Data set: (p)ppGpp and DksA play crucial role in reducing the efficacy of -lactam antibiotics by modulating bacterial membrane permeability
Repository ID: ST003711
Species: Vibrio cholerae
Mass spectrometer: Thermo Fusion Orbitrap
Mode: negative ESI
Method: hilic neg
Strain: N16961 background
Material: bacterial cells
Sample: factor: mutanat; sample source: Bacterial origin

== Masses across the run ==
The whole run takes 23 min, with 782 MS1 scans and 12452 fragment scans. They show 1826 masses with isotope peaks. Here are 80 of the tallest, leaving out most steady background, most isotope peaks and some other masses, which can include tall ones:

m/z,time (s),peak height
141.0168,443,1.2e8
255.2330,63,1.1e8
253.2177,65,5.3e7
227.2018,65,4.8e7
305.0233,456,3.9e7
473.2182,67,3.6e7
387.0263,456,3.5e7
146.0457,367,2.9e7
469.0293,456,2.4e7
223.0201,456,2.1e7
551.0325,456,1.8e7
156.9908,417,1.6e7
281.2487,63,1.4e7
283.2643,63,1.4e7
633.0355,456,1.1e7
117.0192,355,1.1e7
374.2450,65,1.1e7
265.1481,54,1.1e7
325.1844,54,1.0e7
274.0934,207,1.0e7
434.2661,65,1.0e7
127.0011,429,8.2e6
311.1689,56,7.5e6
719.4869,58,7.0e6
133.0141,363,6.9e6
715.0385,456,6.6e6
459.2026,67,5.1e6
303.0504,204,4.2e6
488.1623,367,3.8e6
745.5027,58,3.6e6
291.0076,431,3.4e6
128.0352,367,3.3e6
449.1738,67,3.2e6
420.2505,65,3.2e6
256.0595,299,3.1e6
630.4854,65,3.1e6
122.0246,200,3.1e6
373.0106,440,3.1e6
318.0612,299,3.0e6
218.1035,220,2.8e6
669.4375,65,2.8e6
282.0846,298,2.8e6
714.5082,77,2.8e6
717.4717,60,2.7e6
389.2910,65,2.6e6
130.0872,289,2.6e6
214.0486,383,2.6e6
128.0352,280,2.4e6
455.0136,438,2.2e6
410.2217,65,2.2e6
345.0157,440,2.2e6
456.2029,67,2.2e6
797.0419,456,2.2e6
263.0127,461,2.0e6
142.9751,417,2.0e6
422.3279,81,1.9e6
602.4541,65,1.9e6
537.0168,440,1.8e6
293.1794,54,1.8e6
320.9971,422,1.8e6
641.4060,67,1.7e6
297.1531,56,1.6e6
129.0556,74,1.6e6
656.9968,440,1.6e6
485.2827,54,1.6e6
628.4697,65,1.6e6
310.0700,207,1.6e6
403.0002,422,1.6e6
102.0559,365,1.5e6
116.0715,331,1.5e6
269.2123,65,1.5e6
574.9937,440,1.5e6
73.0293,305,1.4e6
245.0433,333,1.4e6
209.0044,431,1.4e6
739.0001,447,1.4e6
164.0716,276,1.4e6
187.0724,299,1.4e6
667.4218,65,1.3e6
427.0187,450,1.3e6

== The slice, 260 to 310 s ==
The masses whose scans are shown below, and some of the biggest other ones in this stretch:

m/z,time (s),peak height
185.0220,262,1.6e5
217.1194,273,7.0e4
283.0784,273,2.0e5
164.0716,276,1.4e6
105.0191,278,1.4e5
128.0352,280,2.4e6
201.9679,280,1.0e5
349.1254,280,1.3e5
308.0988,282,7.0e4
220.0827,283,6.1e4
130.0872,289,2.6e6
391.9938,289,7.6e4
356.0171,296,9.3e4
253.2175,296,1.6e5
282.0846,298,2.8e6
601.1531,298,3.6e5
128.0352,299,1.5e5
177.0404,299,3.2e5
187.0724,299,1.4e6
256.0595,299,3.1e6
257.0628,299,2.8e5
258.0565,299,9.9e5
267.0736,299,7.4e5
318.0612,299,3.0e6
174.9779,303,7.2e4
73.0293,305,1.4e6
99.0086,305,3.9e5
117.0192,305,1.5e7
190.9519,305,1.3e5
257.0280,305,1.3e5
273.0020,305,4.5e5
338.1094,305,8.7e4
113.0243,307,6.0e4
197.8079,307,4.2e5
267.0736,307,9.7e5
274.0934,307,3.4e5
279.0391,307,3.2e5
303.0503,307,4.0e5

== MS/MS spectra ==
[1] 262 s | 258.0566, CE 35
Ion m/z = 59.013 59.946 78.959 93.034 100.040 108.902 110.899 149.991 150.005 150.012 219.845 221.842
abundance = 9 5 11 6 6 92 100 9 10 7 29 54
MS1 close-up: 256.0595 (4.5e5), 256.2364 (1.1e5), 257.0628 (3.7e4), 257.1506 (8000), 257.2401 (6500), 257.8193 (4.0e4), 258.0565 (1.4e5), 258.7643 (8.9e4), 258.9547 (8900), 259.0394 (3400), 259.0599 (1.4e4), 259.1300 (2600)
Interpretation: Composition C8H15ClNO6-; not identified further. The selected precursor is its M+2 isotope peak. The spectrum may be mixed.

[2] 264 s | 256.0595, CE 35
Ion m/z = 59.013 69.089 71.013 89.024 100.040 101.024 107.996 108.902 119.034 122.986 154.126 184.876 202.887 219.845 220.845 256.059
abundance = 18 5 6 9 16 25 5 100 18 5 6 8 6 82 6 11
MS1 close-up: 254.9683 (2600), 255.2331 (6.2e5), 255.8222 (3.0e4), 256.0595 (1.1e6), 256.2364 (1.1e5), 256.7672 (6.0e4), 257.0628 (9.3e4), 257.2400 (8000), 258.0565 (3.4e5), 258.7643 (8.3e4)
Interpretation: C8H15ClNO6-; most likely C8H15NO6 as [M+Cl]-. No structure assigned.

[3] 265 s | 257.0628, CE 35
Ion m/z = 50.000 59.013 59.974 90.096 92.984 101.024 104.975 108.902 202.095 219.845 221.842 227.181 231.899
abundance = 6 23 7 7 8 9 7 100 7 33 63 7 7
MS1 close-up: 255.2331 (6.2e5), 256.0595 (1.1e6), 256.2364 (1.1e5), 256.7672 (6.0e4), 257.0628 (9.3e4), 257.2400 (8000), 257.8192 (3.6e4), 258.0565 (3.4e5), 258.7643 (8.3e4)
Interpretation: Composition C8H15ClNO6-; not identified further. The selected precursor is its M+1 isotope peak.

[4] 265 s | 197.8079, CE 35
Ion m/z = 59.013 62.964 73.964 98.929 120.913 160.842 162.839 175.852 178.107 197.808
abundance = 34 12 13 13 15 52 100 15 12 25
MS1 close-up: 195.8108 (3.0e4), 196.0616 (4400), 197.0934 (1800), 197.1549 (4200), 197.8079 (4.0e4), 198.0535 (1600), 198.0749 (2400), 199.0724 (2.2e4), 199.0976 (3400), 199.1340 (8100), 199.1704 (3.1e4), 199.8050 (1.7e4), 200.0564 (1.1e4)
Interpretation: Reads as inorganic or metal-containing ion.

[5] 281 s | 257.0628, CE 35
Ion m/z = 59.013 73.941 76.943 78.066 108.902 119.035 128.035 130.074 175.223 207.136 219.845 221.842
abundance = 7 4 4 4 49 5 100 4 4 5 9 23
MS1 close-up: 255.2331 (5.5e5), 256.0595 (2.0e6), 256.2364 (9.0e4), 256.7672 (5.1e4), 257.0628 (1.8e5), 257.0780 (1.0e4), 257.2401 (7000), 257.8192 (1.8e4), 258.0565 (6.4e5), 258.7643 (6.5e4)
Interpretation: C8H15ClNO6-; most likely C8H15NO6 as [M+Cl]-. No structure assigned. Likely class: Organooxygen compounds. The selected precursor is its M+1 isotope peak.

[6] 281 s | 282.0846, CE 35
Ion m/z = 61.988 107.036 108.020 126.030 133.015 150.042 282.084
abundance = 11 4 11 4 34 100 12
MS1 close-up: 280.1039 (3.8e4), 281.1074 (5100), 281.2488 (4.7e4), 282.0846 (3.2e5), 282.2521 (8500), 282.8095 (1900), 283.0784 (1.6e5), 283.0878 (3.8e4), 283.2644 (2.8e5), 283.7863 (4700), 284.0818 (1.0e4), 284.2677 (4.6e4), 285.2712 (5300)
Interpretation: Putatively Guanosine (C10H13N5O5, [M-H]-): n1c(N)[nH]c2c(ncn2C2OC(CO)C(O)C2O)c1=O. (Nucleosides, nucleotides, and analogues / Purine nucleosides).
Fragment ions: 107.036: C4H3N4- | 108.020: C4H2N3O- | 126.030: C4H4N3O2- | 150.042: C5H4N5O- (*n1cnc2c(=O)nc(N)[nH]c21) | 282.084: C10H12N5O5- precursor

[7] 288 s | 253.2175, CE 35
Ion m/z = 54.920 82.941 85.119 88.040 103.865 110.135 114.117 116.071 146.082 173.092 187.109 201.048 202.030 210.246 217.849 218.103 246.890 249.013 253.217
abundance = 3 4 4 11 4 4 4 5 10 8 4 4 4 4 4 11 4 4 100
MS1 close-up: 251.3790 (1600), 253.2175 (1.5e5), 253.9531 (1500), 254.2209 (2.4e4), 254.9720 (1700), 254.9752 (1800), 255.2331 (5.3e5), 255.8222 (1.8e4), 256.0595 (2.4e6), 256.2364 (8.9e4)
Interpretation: Composition C16H29O2-; not identified further. This scan alone may not settle the call.

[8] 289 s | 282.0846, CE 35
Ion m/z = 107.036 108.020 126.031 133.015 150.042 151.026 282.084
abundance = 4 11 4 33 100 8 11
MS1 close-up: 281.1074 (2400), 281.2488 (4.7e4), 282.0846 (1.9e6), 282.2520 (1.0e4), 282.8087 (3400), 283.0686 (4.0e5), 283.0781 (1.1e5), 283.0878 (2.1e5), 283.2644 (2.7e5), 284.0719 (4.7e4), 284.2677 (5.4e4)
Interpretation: Level 2: Guanosine | C10H13N5O5 | [M-H]- | C1(O)C(O)C(CO)OC1n1cnc2c(=O)nc(N)[nH]c21. Class: Nucleosides, nucleotides, and analogues > Purine nucleosides.
Fragment ions: 107.036: C4H3N4- | 108.020: C4H2N3O- | 126.031: C4H4N3O2- | 150.042: C5H4N5O- (*n1cnc2c(=O)nc(N)[nH]c21) | 282.084: C10H12N5O5- precursor

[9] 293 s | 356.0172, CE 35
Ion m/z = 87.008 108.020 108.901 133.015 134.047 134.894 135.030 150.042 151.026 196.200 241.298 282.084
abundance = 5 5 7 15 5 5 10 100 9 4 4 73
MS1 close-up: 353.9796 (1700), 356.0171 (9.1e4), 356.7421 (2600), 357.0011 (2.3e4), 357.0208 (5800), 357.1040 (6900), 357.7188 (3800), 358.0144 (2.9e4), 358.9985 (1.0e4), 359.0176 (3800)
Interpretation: No confident formula. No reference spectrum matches.

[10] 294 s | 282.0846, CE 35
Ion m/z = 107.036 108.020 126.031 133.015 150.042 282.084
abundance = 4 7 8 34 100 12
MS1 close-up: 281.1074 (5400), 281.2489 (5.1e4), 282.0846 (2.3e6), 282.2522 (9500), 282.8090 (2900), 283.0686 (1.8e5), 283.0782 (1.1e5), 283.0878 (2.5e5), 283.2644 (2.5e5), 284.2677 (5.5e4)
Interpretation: Neutral formula C10H13N5O5 ([M-H]-); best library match Guanosine, SMILES Nc1nc(=O)c2ncn(C3OC(CO)C(O)C3O)c2[nH]1. Belongs to Nucleosides, nucleotides, and analogues > Purine nucleosides.
Fragment ions: 107.036: C4H3N4- | 108.020: C4H2N3O- | 126.031: C4H4N3O2- | 150.042: C5H4N5O- (*n1cnc2c(=O)nc(N)[nH]c21) | 282.084: C10H12N5O5- precursor

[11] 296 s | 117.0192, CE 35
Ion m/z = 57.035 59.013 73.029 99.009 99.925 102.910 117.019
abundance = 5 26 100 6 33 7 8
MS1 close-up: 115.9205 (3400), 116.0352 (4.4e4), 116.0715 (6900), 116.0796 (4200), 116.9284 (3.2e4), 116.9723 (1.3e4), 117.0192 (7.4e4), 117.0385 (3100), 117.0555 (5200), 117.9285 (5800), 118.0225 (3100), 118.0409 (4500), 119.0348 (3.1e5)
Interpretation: Composition C4H5O4-; not identified further.
Fragment ions: 59.013: C2H3O2- loss of C2H2O2 | 73.029: C3H5O2- loss of CO2 | 99.009: C4H3O3- loss of H2O | 117.019: C4H5O4- precursor

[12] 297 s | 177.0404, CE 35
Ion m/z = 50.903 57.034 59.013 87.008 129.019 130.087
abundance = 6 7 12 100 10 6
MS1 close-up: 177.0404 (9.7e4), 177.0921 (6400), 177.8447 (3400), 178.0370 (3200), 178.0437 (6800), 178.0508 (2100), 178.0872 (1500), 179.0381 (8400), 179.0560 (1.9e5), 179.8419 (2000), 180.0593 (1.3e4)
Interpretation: Composition C6H9O6-; not identified further. Likely class: Keto acids and derivatives.
Fragment ions: 57.034: C3H5O- | 59.013: C2H3O2- | 87.008: C3H3O3- loss of C3H6O3 | 129.019: C5H5O4- loss of CH4O2

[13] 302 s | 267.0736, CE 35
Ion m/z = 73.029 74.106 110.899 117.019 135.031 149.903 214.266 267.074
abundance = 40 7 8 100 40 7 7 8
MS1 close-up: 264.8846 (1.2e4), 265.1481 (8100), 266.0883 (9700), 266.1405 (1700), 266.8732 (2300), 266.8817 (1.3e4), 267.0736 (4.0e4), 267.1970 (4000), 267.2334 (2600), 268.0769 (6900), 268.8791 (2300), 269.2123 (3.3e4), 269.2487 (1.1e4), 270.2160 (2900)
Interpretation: Composition C10H11N4O5-; not identified further.
Fragment ions: 73.029: C3H5O2- | 117.019: C4H5O4- | 135.031: C5H3N4O- | 267.074: C10H11N4O5- precursor

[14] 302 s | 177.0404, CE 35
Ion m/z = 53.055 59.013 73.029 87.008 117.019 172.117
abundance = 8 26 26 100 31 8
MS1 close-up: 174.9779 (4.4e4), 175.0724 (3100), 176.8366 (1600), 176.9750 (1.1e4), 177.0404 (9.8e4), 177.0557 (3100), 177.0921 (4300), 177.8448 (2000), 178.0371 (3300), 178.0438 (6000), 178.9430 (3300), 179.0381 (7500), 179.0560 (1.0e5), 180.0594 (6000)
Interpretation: Composition C6H9O6-; not identified further.
Fragment ions: 59.013: C2H3O2- | 73.029: C3H5O2- | 87.008: C3H3O3- loss of C3H6O3 | 117.019: C4H5O4- loss of C2H4O2

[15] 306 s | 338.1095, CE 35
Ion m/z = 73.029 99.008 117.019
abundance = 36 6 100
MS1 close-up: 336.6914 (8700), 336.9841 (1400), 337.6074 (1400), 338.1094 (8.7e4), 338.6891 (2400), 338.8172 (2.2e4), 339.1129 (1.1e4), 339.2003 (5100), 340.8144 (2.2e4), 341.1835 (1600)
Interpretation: Best ion formula, uncertain: C12H20NO10-.
Fragment ions: 73.029: C3H5O2- | 99.008: C4H3O3- | 117.019: C4H5O4-

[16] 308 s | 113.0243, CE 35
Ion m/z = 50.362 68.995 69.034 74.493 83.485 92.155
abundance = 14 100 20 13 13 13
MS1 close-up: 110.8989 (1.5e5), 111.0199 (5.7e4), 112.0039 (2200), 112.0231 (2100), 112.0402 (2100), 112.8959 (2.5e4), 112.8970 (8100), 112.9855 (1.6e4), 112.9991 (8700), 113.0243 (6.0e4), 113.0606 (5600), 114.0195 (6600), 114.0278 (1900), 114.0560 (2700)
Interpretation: C5H5O3-; most likely C5H6O3 as [M-H]-. No structure assigned. Some main peaks are unassigned, so the spectrum may be mixed. The spectrum may be mixed.

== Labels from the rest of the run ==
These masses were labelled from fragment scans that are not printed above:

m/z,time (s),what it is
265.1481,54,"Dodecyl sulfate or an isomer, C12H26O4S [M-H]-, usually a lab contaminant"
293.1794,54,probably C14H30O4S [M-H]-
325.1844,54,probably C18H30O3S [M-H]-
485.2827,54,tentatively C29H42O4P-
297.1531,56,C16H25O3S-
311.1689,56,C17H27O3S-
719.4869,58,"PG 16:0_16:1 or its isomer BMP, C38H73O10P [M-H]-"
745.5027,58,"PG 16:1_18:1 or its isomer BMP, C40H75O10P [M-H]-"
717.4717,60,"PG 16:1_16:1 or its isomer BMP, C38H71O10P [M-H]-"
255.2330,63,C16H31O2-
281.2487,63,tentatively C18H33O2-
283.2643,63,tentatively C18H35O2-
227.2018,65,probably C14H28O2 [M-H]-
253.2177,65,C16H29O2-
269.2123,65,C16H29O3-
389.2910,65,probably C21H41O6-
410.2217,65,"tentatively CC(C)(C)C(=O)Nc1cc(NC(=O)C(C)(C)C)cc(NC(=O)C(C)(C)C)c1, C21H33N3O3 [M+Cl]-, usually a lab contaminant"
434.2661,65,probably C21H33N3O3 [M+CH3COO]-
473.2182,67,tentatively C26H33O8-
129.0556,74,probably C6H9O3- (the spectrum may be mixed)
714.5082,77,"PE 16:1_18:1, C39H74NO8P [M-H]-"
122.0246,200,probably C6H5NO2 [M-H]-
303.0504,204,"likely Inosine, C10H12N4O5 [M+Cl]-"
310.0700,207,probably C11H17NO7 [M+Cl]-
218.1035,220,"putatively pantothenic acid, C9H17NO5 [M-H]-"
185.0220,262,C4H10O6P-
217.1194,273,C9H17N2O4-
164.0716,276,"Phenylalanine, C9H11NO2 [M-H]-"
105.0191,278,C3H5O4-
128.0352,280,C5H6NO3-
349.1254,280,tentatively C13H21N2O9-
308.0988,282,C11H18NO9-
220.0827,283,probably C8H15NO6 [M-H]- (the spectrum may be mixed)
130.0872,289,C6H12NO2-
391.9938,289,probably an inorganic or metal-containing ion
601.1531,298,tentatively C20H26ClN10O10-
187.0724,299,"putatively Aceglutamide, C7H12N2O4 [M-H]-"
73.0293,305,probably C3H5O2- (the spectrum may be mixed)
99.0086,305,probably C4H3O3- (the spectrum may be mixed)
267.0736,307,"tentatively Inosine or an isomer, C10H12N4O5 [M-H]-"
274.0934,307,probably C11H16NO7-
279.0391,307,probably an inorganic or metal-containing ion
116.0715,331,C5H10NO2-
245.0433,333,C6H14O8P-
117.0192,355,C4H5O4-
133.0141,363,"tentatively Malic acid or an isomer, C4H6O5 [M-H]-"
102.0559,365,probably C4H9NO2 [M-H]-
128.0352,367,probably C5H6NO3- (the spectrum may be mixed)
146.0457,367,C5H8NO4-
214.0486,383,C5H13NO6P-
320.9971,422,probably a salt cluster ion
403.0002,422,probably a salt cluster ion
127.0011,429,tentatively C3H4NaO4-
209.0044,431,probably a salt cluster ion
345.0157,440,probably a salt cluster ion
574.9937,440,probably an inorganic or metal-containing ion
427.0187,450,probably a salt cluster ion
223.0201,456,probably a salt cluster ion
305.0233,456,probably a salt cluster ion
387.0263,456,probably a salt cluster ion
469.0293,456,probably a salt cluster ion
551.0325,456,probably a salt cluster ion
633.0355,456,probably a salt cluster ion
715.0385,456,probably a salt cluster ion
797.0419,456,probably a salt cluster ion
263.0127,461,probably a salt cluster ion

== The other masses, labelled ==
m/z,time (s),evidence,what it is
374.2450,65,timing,"probably [M-H]- of the molecule that gives 410.2217 (C21H33N3O3), usually a lab contaminant"
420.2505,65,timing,"probably [M+HCOO]- of the molecule that gives 410.2217 (C21H33N3O3), usually a lab contaminant"
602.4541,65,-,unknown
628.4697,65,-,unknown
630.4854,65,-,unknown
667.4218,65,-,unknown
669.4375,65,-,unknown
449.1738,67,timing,probably [M+Cl]- of the molecule that gives 473.2182 (tentatively C24H30O6)
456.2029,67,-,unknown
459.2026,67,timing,probably [M+HCOO]- of the molecule that gives 473.2182 (tentatively C24H30O6)
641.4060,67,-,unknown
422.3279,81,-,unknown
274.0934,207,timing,probably [M-H]- of the molecule that gives 310.0700 (C11H17NO7)
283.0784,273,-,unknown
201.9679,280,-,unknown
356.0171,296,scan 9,unknown
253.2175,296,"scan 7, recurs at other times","probably C16H29O2- (perhaps background, or a peak's tail)"
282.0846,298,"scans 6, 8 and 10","putatively Guanosine, C10H13N5O5 [M-H]-"
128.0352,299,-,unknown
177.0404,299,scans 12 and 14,C6H9O6-
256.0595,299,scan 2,probably C8H15NO6 [M+Cl]-
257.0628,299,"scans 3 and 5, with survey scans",probably an isotope peak of 256.0595
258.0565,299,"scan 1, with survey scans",probably an isotope peak of 256.0595
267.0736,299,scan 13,C10H11N4O5-
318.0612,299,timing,probably [M+Cl]- of the molecule that gives 282.0846 (putatively Guanosine)
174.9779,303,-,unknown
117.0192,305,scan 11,C4H5O4-
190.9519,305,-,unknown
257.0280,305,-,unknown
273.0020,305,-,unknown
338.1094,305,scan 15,tentatively C12H20NO10-
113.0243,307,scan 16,probably C5H6O3 [M-H]- (the spectrum may be mixed)
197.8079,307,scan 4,probably an inorganic or metal-containing ion
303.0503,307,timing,probably [M+Cl]- of the molecule that gives 267.0736 (tentatively Inosine or an isomer)
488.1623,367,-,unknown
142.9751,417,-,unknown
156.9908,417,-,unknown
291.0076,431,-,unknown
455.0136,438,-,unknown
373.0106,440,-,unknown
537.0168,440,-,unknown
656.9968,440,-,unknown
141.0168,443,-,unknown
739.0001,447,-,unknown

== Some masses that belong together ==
- At 65 s, 3 masses probably come from one molecule, tentatively CC(C)(C)C(=O)Nc1cc(NC(=O)C(C)(C)C)cc(NC(=O)C(C)(C)C)c1 (C21H33N3O3), usually a lab contaminant: 410.2217 [M+Cl]-, 374.2450 [M-H]- and 420.2505 [M+HCOO]-.
- At 67 s, 3 masses probably come from one molecule, C24H30O6: 473.2182 [M+CH3COO]-, 459.2026 [M+HCOO]- and 449.1738 [M+Cl]-.
- At 207 s, 2 masses probably come from one molecule, C11H17NO7: 310.0700 [M+Cl]- and 274.0934 [M-H]-.
- At 298 s, 2 masses probably come from one molecule, putatively Guanosine (C10H13N5O5): 282.0846 [M-H]- and 318.0612 [M+Cl]-.
- At 307 s, 2 masses probably come from one molecule, tentatively Inosine or an isomer (C10H12N4O5): 267.0736 [M-H]- and 303.0503 [M+Cl]-.